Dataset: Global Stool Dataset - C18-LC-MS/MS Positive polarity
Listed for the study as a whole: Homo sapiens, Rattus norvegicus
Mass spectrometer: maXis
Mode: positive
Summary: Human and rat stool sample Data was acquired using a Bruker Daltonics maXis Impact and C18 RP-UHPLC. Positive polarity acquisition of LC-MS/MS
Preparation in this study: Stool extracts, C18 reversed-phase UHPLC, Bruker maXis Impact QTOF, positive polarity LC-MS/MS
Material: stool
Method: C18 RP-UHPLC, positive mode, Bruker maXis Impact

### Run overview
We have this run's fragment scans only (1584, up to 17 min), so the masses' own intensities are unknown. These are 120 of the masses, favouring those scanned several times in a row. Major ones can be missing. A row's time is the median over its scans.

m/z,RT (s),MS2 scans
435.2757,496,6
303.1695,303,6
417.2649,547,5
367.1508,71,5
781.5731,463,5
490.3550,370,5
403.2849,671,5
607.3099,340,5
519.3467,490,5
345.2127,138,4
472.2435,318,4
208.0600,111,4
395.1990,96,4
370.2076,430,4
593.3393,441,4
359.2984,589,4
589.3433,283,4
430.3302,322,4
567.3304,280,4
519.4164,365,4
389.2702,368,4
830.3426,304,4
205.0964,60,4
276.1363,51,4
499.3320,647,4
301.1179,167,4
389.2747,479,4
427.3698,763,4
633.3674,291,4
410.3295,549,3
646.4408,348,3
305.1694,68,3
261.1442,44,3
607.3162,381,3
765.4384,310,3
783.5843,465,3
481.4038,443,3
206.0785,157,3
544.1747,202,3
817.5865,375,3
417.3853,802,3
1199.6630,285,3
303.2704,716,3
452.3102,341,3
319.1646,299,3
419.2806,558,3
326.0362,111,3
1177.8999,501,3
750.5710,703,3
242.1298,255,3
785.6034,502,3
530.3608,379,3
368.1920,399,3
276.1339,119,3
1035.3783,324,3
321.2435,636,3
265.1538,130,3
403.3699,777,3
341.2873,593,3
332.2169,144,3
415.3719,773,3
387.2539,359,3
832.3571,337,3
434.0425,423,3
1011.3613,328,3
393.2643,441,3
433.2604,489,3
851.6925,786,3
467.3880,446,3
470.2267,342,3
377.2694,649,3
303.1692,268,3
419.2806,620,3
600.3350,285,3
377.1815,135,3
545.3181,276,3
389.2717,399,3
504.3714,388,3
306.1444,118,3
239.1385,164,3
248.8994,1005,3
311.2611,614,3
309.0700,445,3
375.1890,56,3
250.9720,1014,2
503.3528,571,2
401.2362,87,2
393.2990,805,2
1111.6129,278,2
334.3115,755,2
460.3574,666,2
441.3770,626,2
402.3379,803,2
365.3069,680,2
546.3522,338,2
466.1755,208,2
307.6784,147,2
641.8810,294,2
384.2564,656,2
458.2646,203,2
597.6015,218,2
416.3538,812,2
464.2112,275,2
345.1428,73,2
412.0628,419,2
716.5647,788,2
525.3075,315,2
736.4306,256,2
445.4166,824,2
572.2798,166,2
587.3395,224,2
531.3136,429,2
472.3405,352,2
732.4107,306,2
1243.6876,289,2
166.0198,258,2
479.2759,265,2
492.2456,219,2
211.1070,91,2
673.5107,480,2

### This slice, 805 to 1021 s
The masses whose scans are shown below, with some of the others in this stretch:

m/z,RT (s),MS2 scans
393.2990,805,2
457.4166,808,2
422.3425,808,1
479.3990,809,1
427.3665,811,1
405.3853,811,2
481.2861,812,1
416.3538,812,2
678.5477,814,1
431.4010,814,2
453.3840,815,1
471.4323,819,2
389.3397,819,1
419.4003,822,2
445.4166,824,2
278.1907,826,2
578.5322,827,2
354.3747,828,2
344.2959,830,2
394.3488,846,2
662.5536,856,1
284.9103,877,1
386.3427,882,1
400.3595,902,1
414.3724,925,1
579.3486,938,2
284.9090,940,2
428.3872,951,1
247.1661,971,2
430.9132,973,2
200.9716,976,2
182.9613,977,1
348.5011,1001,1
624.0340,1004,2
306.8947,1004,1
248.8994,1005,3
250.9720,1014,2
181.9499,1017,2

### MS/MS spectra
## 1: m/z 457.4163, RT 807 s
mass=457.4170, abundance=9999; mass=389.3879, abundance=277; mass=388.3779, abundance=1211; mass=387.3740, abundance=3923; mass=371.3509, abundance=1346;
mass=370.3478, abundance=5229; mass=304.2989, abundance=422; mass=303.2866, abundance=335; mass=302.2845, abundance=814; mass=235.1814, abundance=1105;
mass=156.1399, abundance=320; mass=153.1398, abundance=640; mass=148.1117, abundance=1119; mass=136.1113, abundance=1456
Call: By mass alone: 156.1399 C9H18NO+, 153.1398 C9H17N2+. Ranked ion formulas (unconfirmed): C30H53N2O+, score 0.17. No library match.

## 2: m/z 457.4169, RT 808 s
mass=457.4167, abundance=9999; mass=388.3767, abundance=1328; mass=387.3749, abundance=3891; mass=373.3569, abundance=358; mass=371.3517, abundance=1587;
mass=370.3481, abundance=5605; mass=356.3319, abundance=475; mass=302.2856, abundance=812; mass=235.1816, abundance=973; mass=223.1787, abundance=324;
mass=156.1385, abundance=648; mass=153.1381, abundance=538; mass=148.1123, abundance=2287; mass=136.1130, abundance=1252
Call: By mass alone: 136.1130 C9H14N+. Ranked ion formulas (unconfirmed): C30H53N2O+, score 0.29. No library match.

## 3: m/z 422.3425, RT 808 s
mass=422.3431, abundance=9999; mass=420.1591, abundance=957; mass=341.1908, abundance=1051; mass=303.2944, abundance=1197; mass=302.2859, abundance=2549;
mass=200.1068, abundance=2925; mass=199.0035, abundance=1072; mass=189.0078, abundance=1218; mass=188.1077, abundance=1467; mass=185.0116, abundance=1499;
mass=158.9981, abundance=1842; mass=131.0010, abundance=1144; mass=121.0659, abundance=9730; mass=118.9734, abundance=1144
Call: Ranked ion formulas (unconfirmed): C29H44NO+, score 0.20. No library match.

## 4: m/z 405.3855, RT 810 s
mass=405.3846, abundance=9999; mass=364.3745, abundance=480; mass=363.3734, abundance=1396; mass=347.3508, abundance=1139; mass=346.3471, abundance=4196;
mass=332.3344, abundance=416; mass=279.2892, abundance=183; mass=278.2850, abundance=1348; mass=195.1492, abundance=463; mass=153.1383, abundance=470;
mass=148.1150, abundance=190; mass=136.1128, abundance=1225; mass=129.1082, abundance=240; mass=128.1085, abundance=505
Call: Mass differences fit C2H2O to 363.3734. Ranked ion formulas (unconfirmed): C26H49N2O+, score 0.84. The first would be C26H48N2O as [M+H]+. Assuming C26H49N2O+: assigned product ions: 363.3734 C24H47N2+, 346.3471 C24H44N+, 332.3344 C23H42N+, 278.2850 C19H36N+, 195.1492 C11H19N2O+, 153.1383 C9H17N2+, 136.1128 C9H14N+, 128.1085 C7H14NO+. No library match.

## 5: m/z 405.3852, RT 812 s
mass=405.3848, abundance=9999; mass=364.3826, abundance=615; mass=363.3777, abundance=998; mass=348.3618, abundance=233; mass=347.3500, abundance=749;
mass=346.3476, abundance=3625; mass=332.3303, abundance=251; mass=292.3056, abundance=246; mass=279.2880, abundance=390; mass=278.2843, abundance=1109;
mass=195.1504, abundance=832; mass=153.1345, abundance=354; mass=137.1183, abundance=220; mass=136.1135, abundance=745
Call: By mass alone: 136.1135 C9H14N+. Ranked ion formulas (unconfirmed): C26H49N2O+, score 0.37. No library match.

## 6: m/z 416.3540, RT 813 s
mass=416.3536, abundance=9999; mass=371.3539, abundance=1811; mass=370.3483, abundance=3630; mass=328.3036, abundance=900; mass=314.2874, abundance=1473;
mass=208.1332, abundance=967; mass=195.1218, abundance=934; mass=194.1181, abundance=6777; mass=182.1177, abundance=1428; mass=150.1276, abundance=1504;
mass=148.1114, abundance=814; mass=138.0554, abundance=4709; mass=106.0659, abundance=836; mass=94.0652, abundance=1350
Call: C27H46NO2+; most likely C27H45NO2 as [M+H]+. No structure assigned. (p = 0.75).
Annotated peaks:
  94.0652: C6H8N+
  106.0659: C7H8N+
  138.0554: C7H8NO2+
  148.1114: C10H14N+
  150.1276: C10H16N+
  182.1177: C10H16NO2+
  194.1181: C11H16NO2+
  208.1332: C12H18NO2+
  314.2874: C22H36N+
  328.3036: C23H38N+ (C4H8O2 lost)
  370.3483: C26H44N+ (CH2O2 lost)
  416.3536: precursor

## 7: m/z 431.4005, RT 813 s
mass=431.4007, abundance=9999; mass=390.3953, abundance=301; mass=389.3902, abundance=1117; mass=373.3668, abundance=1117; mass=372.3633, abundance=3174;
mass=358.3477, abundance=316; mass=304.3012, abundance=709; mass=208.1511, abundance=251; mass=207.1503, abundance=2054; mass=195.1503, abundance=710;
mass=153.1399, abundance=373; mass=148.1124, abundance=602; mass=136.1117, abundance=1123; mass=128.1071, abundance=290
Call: Mass differences fit C2H2O to 389.3902. By mass alone: 153.1399 C9H17N2+. Ranked ion formulas (unconfirmed): C28H51N2O+, score 0.17. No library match.

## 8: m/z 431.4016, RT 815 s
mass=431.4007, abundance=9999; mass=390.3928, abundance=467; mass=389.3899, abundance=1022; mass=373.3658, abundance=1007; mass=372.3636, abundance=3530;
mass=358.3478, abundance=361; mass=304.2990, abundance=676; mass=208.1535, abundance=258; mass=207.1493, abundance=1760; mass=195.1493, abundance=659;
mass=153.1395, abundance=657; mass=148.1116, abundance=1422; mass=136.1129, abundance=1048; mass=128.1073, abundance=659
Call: Mass differences fit C2H2O to 389.3899. By mass alone: 153.1395 C9H17N2+, 136.1129 C9H14N+. Ranked ion formulas (unconfirmed): C28H51N2O+, score 0.44. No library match.

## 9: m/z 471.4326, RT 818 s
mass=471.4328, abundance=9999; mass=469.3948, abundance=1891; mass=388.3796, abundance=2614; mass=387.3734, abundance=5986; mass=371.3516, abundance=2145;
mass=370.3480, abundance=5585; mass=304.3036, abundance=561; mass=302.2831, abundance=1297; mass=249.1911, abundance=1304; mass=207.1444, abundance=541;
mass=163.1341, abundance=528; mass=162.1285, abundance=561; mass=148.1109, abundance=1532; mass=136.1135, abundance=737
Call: By mass alone: 162.1285 C11H16N+, 136.1135 C9H14N+. Ranked ion formulas (unconfirmed): C31H55N2O+, score 0.28. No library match.

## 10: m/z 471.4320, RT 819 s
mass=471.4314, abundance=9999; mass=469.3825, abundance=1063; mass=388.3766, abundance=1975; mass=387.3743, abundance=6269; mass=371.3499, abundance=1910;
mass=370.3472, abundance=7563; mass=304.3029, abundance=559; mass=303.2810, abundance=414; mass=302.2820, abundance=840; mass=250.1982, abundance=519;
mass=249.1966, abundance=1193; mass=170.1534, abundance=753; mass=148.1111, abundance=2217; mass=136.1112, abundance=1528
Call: Ranked ion formulas (unconfirmed): C31H55N2O+, score 0.14. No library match.

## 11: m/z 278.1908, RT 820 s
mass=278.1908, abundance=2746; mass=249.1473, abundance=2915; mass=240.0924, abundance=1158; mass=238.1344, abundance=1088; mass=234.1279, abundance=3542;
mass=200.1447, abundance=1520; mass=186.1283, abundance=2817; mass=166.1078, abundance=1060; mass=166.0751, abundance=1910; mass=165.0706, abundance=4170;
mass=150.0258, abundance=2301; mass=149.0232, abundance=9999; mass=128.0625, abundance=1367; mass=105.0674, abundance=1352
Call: Ion formula probably C20H24N+. This scan alone may not settle the call. Much of the strong signal is not assigned to this ion.

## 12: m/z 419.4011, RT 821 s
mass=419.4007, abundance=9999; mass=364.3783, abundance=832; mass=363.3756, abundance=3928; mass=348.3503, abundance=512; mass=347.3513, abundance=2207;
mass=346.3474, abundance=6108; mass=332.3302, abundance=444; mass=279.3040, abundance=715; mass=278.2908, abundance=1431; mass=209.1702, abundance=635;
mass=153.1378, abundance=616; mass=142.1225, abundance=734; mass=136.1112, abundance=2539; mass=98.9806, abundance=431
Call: Ranked ion formulas (unconfirmed): C27H51N2O+, score 0.26. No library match.

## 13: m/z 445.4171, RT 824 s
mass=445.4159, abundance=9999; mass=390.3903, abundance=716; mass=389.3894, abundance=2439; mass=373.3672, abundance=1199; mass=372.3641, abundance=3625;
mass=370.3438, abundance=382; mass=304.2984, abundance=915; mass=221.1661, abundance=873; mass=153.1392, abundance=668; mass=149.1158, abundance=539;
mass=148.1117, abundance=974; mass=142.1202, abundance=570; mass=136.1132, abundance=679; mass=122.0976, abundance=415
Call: By mass alone: 153.1392 C9H17N2+, 136.1132 C9H14N+, 122.0976 C8H12N+. No confident formula. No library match.

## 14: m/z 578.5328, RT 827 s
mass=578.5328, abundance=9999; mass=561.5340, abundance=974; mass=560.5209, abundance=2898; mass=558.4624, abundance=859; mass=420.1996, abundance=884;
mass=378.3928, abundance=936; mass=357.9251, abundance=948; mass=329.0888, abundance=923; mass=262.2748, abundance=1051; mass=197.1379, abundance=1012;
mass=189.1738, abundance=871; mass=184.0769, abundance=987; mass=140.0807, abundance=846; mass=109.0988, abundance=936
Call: Reads as inorganic or metal-containing ion. This scan alone may not settle the call. (p = 0.77)

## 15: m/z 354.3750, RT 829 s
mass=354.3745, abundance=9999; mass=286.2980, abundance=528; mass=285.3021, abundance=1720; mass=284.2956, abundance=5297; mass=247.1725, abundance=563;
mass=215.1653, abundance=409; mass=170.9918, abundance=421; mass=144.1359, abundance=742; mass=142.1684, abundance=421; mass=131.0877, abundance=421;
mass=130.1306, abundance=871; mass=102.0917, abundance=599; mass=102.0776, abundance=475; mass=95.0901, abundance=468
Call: C23H48NO+; most likely C23H47NO as [M+H]+. No structure assigned. (p = 0.76). Class: Fatty Acyls.
Chance of each structure for C23H47NO [M+H]+:
  0.07 amylamine-C18:0, CCCCCCCCCCCCCCCCCC(=O)NCCCCC
  0.05 N-(3-methylbutyl)octadecanamide, CCCCCCCCCCCCCCCCCC(=O)NCCC(C)C
  0.88 none of these
Annotated peaks:
  102.0917: C5H12NO+
  284.2956: C18H38NO+ (C5H10 lost)
  354.3745: precursor

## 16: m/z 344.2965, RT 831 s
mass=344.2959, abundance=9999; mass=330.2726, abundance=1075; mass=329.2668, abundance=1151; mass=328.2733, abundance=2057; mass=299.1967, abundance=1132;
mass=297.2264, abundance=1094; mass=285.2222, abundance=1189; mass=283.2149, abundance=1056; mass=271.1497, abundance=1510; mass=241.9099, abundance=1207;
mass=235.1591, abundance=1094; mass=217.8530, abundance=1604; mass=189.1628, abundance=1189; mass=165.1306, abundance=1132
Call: Ion formula probably C23H38NO+. This scan alone may not settle the call.

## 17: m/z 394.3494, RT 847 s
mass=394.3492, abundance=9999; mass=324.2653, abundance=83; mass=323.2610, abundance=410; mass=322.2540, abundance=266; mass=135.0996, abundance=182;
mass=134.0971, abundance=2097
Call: [M+H]+ of C28H43N, probably DODPA, CC(C)(C)CC(C)(C)c1ccc(Nc2ccc(C(C)(C)CC(C)(C)C)cc2)cc1. (p = 0.71). Class: Benzene and substituted derivatives.
Chance of each structure for C28H43N [M+H]+:
  0.71 DODPA, CC(C)(C)CC(C)(C)c1ccc(Nc2ccc(C(C)(C)CC(C)(C)C)cc2)cc1
  0.12 CCCCCC(C)(C)c1ccc(Nc2ccc(C(C)(C)CCCCC)cc2)cc1
  0.04 CCC(C)(C)C(C)(C)c1ccc(Nc2ccc(C(C)(C)C(C)(C)CC)cc2)cc1
  0.13 none of these
Annotated peaks:
  134.0971: C9H12N+
  322.2540: C23H32N+ (piece *C(C)(C)c1ccc(Nc2ccc(C(C)(C)CC(C)(C)C)cc2)cc1)
  394.3492: precursor

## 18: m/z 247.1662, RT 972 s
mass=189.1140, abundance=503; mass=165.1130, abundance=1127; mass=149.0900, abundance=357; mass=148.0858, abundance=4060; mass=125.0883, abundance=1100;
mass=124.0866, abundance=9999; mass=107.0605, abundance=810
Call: Ion formula probably C12H19N6+. This scan alone may not settle the call. (p = 0.80).
Annotated peaks:
  107.0605: C6H7N2+
  124.0866: C6H10N3+
  165.1130: C8H13N4+ (C4H6N2 lost)
  189.1140: C10H13N4+ (C2H6N2 lost)

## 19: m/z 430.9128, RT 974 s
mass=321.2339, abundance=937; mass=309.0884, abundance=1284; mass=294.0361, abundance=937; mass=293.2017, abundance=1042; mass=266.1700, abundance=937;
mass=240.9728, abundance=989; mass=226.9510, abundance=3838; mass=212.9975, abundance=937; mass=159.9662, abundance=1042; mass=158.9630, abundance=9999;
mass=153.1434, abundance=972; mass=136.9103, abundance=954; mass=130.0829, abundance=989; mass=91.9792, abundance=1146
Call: Reads as salt cluster ion. This scan alone may not settle the call. (p = 0.73)

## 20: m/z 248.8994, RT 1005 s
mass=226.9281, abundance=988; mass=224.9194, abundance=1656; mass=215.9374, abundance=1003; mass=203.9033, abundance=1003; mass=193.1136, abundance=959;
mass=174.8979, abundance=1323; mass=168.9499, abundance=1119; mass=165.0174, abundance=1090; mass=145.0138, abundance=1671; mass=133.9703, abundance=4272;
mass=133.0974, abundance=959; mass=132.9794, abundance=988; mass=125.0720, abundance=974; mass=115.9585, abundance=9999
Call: Ion formula probably C8H3BrNaOS+. Much of the strong signal is not assigned to this ion.

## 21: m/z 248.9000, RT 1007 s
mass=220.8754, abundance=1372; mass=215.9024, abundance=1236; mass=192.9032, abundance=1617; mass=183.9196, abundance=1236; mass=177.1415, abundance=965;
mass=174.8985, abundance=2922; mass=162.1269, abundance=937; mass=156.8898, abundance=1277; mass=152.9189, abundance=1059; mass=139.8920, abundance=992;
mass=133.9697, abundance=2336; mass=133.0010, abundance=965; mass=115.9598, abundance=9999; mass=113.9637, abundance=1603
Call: Reads as inorganic or metal-containing ion. This scan alone may not settle the call. (p = 0.77)

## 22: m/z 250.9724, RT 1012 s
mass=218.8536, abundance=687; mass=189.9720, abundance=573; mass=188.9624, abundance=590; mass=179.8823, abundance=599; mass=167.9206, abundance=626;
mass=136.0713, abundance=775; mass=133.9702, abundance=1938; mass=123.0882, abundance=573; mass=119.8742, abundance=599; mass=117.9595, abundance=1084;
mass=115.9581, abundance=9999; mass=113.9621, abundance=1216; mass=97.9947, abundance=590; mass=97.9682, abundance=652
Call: Ranked ion formulas (unconfirmed): C7H8ClN2O2S2+, score 0.14. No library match.

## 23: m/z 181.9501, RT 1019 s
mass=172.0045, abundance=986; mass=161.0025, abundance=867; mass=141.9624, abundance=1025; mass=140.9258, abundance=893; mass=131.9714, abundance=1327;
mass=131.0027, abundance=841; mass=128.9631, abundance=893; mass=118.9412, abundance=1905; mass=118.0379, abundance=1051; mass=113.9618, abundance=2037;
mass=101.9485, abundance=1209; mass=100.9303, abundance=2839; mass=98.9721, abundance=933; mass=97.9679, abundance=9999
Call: Reads as inorganic or metal-containing ion. This scan alone may not settle the call. (p = 0.72)

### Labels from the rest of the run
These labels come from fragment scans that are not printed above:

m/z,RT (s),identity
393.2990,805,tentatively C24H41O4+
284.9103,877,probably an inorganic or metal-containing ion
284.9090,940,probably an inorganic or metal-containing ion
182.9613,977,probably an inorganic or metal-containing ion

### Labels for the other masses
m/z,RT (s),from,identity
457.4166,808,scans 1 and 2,not assigned
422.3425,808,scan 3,not assigned
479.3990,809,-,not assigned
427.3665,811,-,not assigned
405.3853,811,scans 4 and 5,not assigned
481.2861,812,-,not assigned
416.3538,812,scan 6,probably C27H45NO2 [M+H]+
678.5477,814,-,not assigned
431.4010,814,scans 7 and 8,not assigned
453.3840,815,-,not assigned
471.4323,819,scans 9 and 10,not assigned
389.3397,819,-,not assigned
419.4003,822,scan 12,not assigned
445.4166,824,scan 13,not assigned
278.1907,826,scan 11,tentatively C20H24N+ (the spectrum may be mixed)
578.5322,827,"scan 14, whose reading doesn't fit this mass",not assigned
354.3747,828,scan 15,probably C23H47NO [M+H]+
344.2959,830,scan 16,tentatively C23H38NO+
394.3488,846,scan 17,"likely DODPA, C28H43N [M+H]+, usually a lab contaminant"
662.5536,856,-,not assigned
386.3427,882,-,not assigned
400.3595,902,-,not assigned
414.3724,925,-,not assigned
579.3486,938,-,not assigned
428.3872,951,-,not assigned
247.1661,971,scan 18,tentatively C12H19N6+
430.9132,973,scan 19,probably a salt cluster ion
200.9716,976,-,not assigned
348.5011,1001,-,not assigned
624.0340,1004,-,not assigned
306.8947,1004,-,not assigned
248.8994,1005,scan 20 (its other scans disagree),tentatively C8H3BrNaOS+ (the spectrum may be mixed)
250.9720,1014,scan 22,not assigned
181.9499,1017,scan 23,probably an inorganic or metal-containing ion